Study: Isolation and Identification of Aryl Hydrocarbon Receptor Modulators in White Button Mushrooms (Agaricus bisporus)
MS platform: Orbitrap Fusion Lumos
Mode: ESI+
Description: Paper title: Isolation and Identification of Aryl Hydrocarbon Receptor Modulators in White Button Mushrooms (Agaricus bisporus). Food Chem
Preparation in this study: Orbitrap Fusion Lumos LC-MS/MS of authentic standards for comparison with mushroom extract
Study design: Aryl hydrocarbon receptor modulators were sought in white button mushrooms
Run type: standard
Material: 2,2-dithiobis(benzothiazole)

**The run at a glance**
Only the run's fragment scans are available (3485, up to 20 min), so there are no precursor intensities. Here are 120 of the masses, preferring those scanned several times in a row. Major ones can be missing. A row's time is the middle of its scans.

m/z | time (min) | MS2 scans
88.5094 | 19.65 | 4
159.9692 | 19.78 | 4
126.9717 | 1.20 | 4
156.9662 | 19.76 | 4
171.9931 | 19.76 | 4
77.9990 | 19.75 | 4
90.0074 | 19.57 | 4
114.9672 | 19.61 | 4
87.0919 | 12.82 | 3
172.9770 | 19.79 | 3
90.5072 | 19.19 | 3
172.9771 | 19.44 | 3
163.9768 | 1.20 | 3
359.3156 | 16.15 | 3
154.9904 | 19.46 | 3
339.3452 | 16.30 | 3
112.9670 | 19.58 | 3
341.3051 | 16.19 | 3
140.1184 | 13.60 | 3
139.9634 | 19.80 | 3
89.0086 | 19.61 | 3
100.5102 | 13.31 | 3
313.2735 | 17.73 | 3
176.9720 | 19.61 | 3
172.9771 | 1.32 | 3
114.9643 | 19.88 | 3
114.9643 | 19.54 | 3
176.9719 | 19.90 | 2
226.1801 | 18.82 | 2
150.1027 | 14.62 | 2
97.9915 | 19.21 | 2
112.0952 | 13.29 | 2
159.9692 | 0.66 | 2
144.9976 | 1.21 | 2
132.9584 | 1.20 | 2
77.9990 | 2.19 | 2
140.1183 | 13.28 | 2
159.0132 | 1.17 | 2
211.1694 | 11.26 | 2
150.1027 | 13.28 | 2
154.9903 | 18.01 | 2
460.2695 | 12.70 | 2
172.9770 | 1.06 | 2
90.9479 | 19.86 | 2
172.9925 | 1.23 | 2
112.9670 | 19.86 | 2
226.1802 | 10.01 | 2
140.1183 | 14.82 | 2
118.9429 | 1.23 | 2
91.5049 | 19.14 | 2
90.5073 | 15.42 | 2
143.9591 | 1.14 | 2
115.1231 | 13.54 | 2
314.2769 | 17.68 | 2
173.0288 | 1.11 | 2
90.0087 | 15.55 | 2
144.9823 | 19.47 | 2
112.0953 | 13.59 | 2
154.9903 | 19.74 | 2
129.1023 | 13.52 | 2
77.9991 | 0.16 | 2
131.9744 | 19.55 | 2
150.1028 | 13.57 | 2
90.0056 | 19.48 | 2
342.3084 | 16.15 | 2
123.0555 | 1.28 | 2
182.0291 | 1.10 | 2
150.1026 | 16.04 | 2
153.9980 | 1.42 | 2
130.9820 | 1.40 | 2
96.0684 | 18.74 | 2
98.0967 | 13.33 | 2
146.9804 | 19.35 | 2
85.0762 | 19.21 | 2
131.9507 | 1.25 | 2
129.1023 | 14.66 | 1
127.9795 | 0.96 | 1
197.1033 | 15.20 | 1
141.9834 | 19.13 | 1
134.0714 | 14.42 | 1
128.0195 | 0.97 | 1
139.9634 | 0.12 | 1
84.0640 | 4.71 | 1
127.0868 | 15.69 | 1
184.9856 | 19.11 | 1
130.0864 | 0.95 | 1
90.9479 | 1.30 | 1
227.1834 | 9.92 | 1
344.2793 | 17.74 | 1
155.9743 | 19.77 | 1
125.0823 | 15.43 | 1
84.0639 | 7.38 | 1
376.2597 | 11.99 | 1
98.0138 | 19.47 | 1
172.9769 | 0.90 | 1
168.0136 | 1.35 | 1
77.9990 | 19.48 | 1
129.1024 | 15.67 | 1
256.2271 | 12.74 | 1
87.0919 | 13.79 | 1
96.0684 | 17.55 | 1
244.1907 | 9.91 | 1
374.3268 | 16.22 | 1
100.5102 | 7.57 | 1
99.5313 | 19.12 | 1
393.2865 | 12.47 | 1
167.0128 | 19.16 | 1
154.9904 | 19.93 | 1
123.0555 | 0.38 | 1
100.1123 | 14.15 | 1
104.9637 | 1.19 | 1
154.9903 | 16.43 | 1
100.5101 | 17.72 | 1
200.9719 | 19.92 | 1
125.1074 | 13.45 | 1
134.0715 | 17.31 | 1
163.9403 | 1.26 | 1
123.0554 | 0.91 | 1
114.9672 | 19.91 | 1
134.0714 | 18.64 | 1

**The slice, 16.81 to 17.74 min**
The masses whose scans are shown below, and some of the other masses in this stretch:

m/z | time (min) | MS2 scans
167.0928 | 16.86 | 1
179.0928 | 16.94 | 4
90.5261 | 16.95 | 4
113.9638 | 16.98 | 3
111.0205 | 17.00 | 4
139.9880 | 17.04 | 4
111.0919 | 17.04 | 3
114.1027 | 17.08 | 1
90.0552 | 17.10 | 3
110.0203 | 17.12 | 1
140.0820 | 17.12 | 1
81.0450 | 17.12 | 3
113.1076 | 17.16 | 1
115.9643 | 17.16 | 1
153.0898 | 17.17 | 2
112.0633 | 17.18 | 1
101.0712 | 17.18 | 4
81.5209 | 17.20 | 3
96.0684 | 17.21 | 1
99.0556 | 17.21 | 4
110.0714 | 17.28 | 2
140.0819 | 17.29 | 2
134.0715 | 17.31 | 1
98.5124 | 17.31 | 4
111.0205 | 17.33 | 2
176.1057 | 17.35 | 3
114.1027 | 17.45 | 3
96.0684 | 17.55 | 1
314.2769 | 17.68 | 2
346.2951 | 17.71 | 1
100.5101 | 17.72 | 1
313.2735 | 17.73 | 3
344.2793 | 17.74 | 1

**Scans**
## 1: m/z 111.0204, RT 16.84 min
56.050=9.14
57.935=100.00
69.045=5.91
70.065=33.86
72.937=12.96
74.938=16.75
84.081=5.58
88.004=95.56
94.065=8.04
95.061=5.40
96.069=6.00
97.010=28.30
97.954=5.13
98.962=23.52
Likely inorganic or metal-containing ion. A better scan would help confirm this. Estimated probability 0.78.

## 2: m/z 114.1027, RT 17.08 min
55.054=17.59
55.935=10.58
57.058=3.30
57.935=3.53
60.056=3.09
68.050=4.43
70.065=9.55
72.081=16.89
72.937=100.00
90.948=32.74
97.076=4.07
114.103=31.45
Best ion formula, uncertain: C5H12N3+. Some main peaks are unassigned, so the spectrum may be mixed.

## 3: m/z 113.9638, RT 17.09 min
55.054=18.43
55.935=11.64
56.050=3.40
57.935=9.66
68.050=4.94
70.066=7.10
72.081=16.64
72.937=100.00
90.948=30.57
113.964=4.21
Reads as iron adduct ion (FeC2H4NO+). Estimated probability 0.97.

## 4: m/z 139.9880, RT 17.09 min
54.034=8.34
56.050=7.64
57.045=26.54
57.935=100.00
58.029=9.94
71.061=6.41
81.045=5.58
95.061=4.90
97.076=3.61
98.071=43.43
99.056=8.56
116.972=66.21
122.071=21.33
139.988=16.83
Likely inorganic or metal-containing ion. A better scan would help confirm this. Estimated probability 0.78.

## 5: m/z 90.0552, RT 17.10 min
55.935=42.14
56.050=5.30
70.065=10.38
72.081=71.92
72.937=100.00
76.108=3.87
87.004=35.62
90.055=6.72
Best ion formula, uncertain: C3H8NO2+. Some main peaks are unassigned, so the spectrum may be mixed.

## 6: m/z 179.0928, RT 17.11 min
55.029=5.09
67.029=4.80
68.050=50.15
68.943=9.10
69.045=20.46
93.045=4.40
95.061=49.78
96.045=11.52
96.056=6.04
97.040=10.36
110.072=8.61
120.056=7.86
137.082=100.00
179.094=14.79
C8H11N4O+; most likely C8H10N4O as [M+H]+. No structure assigned. Estimated probability 0.83.
Annotated peaks:
- 179.094 C8H11N4O+ (precursor)
- 137.082 C6H9N4+ (loss of C2H2O)
- 120.056 C6H6N3+ (loss of C2H5NO)
- 110.072 C5H8N3+ (loss of C3H3NO)
- 97.040 C4H5N2O+ (loss of C4H6N2)
- 96.056 C4H6N3+ (loss of C4H5NO)
- 96.045 C5H6NO+ (loss of C3H5N3)
- 95.061 C5H7N2+ (loss of C3H4N2O)
- 93.045 C5H5N2+ (loss of C3H6N2O)
- 69.045 C3H5N2+ (loss of C5H6N2O)
- 68.050 C4H6N+ (loss of C4H5N3O)
- 67.029 C3H3N2+ (loss of C5H8N2O)
- 55.029 C2H3N2+ (loss of C6H8N2O)

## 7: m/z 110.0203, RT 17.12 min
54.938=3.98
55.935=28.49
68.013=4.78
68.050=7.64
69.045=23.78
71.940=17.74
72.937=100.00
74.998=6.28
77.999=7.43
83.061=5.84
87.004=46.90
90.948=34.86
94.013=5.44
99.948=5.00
Likely inorganic or metal-containing ion. A better scan would help confirm this. Estimated probability 0.78.

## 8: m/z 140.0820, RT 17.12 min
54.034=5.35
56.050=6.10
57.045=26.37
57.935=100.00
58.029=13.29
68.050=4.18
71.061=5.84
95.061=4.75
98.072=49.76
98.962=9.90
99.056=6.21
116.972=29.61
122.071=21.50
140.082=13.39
C6H10N3O+; most likely C6H9N3O as [M+H]+. No structure assigned. Some main peaks are unassigned, so the spectrum may be mixed.

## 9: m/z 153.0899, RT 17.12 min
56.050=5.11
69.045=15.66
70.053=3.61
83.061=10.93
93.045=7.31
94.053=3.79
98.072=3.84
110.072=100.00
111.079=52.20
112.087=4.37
Losses from the precursor: C2H2O to 111.079. By mass alone: 110.072 C5H8N3+, 93.045 C5H5N2+, 83.061 C4H7N2+. No formula scored well. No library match.

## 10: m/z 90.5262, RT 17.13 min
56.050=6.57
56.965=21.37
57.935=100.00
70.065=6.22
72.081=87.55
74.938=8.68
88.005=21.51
No formula scored well. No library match.

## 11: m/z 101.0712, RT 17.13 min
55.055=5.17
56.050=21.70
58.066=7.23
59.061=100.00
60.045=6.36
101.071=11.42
C4H9N2O+; most likely C4H8N2O as [M+H]+. No structure assigned. Estimated probability 0.81.
Annotated peaks:
- 101.071 C4H9N2O+ (precursor)
- 60.045 C2H6NO+ (loss of C2H3N)
- 59.061 C2H7N2+ (loss of C2H2O)
- 58.066 C3H8N+ (loss of HNCO)
- 56.050 C3H6N+ (loss of CH3NO)
Candidates for C4H8N2O [M+H]+, with the chance of each:
- N-(1-aminoethylidene)acetamide, CC(=O)N=C(C)N, p=0.20
- N-(methyliminomethyl)acetamide, CN=CNC(C)=O, p=0.05
- other, p=0.75

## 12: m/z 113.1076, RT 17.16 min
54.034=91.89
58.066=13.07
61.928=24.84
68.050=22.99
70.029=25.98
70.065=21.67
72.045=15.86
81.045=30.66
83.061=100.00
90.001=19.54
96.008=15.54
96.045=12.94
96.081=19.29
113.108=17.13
C6H13N2+; most likely C6H12N2 as [M+H]+. No structure assigned. Estimated probability 0.87.
Annotated peaks:
- 113.108 C6H13N2+ (precursor)
- 96.081 C6H10N+ (loss of NH3)
- 83.061 C4H7N2+ (loss of C2H6)
- 70.065 C4H8N+ (loss of C2H5N)
- 68.050 C4H6N+ (loss of C2H7N)
- 58.066 C3H8N+ (loss of C3H5N)
- 54.034 C3H4N+ (loss of C3H9N)

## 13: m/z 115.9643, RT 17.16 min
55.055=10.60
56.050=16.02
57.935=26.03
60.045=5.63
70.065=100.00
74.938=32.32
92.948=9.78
No formula scored well. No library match.

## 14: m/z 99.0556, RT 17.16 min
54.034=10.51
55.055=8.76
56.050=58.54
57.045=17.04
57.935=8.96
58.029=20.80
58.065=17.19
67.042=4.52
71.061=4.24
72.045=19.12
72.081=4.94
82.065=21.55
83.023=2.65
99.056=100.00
Best ion formula, uncertain: C4H7N2O+. Estimated probability 0.75.
Annotated peaks:
- 99.056 C4H7N2O+ (precursor)
- 72.045 C3H6NO+ (loss of HCN)
- 71.061 C3H7N2+ (loss of CO)
- 58.029 C2H4NO+ (loss of C2H3N)
- 57.045 C2H5N2+ (loss of C2H2O)
- 56.050 C3H6N+ (loss of HNCO)
- 54.034 C3H4N+ (loss of CH3NO)

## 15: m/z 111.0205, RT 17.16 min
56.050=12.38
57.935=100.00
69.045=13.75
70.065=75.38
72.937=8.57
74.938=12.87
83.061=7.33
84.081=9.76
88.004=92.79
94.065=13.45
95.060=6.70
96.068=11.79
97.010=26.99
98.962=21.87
No formula scored well. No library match.

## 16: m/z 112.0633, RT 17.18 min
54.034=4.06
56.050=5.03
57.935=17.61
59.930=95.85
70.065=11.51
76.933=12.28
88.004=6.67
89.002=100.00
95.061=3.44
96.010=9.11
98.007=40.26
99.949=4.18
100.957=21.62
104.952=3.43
By mass alone: 70.065 C4H8N+, 56.050 C3H6N+. No formula scored well. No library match.

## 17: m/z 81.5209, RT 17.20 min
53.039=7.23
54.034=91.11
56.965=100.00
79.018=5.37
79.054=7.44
No formula scored well. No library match.

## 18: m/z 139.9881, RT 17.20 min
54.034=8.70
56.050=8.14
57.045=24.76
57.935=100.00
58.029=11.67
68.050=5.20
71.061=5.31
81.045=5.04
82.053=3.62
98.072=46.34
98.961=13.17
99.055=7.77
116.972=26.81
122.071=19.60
Likely inorganic or metal-containing ion. A better scan would help confirm this. Estimated probability 0.78.

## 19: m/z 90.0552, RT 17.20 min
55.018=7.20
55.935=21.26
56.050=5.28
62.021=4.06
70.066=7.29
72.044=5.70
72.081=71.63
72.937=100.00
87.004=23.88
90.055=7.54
Best ion formula, uncertain: C3H8NO2+. Some main peaks are unassigned, so the spectrum may be mixed.

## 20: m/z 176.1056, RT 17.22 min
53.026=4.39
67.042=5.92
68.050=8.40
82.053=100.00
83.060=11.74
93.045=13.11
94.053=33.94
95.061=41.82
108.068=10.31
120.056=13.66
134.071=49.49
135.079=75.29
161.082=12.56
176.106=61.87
By mass alone: 134.071 C7H8N3+, 120.056 C6H6N3+, 68.050 C4H6N+. No formula scored well. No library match.

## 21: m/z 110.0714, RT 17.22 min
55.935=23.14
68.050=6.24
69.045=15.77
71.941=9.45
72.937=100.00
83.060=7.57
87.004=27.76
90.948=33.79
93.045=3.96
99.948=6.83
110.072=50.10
The ion is C5H8N3+. May be an in-source fragment. Some main peaks are unassigned, so the spectrum may be mixed.

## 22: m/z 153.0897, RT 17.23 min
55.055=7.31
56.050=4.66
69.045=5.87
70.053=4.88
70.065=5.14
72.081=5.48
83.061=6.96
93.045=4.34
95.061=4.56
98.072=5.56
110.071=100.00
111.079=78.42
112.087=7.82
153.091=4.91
Losses from the precursor: C2H2O to 111.079. By mass alone: 112.087 C5H10N3+, 110.071 C5H8N3+, 98.072 C4H8N3+, 83.061 C4H7N2+, 72.081 C4H10N+, 55.055 C4H7+. No formula scored well. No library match.

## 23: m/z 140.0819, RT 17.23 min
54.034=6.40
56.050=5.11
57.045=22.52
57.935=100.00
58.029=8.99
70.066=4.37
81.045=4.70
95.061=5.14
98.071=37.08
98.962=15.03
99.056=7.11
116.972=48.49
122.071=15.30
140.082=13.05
C6H10N3O+; most likely C6H9N3O as [M+H]+. No structure assigned. Some main peaks are unassigned, so the spectrum may be mixed.

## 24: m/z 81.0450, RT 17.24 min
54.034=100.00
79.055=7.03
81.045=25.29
Best ion formula, uncertain: C4H5N2+. A better scan would help confirm this. Estimated probability 0.87.
Annotated peaks:
- 81.045 C4H5N2+ (precursor)
- 54.034 C3H4N+ (loss of HCN)
Candidates for C4H4N2 [M+H]+, with the chance of each:
- Pyrazine, c1cnccn1, p=0.23
- Pyrimidine, c1cncnc1, p=0.13
- Pyridazine, c1ccnnc1, p=0.04
- other, p=0.60

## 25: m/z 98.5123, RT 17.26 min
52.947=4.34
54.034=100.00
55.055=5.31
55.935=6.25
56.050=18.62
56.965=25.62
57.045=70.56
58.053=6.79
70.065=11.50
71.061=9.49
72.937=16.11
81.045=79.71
No formula scored well. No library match.

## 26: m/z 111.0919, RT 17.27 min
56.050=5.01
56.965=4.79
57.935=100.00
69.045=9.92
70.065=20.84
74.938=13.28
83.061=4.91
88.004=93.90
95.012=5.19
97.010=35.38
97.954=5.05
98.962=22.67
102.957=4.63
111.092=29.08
Best ion formula, uncertain: C6H11N2+. A better scan would help confirm this. Some main peaks are unassigned, so the spectrum may be mixed.

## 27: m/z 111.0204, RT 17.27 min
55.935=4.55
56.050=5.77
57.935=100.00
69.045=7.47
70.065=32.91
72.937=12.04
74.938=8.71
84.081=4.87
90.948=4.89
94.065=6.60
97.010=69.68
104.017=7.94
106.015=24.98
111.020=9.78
Likely inorganic or metal-containing ion. A better scan would help confirm this. Estimated probability 0.78.

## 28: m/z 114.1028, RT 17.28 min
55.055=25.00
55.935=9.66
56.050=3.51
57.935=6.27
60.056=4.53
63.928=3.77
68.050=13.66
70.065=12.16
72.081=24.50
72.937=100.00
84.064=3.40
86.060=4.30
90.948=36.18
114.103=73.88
Best ion formula, uncertain: C5H12N3+.

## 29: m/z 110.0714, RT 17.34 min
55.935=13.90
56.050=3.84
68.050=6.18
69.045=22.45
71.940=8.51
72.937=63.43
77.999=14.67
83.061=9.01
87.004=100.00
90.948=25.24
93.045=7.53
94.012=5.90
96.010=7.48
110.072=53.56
The ion is C5H8N3+. May be an in-source fragment. Some main peaks are unassigned, so the spectrum may be mixed.

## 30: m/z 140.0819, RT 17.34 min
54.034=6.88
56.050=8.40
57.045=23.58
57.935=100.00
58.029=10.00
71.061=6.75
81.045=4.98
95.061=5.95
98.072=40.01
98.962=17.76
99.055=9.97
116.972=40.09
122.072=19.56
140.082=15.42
C6H10N3O+; most likely C6H9N3O as [M+H]+. No structure assigned. Some main peaks are unassigned, so the spectrum may be mixed.

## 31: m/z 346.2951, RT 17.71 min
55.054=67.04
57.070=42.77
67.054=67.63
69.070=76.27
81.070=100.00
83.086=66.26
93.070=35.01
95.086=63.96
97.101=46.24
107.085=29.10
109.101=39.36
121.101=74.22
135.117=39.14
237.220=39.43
The ion is C19H40NO4+. Estimated probability 0.99.
Annotated peaks:
- 135.117 C10H15+
- 121.101 C9H13+
- 109.101 C8H13+
- 107.085 C8H11+
- 97.101 C7H13+
- 95.086 C7H11+
- 93.070 C7H9+
- 83.086 C6H11+
- 81.070 C6H9+
- 69.070 C5H9+
- 67.054 C5H7+
- 57.070 C4H9+
- 55.054 C4H7+

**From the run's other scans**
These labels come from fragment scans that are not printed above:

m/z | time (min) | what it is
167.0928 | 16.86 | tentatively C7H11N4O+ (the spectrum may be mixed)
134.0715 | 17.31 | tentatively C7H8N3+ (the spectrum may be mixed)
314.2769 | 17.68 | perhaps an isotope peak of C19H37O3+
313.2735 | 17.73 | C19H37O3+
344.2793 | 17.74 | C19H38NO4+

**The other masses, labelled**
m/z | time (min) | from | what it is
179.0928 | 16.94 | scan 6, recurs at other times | probably C8H10N4O [M+H]+ (perhaps background, or a peak's tail)
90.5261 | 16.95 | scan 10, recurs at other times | unassigned (perhaps background, or a peak's tail)
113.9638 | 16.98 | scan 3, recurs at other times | probably an iron adduct ion (perhaps background, or a peak's tail)
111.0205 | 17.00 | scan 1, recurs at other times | probably an inorganic or metal-containing ion (perhaps background, or a peak's tail)
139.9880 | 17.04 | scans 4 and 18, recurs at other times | probably an inorganic or metal-containing ion (perhaps background, or a peak's tail)
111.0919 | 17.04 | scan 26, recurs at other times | tentatively C6H11N2+ (the spectrum may be mixed) (perhaps background, or a peak's tail)
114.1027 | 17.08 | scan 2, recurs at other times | tentatively C5H12N3+ (the spectrum may be mixed) (perhaps background, or a peak's tail)
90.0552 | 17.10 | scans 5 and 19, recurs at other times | tentatively C3H8NO2+ (the spectrum may be mixed) (perhaps background, or a peak's tail)
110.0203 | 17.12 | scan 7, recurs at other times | probably an inorganic or metal-containing ion (perhaps background, or a peak's tail)
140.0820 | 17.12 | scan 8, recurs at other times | probably C6H9N3O [M+H]+ (the spectrum may be mixed) (perhaps background, or a peak's tail)
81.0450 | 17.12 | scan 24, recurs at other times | tentatively C4H5N2+ (perhaps background, or a peak's tail)
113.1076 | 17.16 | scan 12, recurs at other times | probably C6H12N2 [M+H]+ (perhaps background, or a peak's tail)
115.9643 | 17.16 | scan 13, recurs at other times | unassigned (perhaps background, or a peak's tail)
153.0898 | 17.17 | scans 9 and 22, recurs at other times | unassigned (perhaps background, or a peak's tail)
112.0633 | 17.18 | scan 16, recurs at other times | unassigned (perhaps background, or a peak's tail)
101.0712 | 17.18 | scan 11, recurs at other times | probably C4H8N2O [M+H]+ (perhaps background, or a peak's tail)
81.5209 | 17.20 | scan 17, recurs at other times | unassigned (perhaps background, or a peak's tail)
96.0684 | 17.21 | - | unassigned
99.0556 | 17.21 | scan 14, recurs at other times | tentatively C4H7N2O+ (perhaps background, or a peak's tail)
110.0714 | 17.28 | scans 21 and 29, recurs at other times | probably C5H8N3+ (the spectrum may be mixed) (perhaps background, or a peak's tail)
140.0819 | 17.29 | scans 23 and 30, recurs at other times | probably C6H9N3O [M+H]+ (the spectrum may be mixed) (perhaps background, or a peak's tail)
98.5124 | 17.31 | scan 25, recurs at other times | unassigned (perhaps background, or a peak's tail)
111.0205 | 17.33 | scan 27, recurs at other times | probably an inorganic or metal-containing ion (perhaps background, or a peak's tail)
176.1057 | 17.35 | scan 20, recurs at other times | unassigned (perhaps background, or a peak's tail)
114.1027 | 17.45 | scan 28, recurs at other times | tentatively C5H12N3+ (perhaps background, or a peak's tail)
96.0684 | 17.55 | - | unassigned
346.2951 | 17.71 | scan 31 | C19H40NO4+
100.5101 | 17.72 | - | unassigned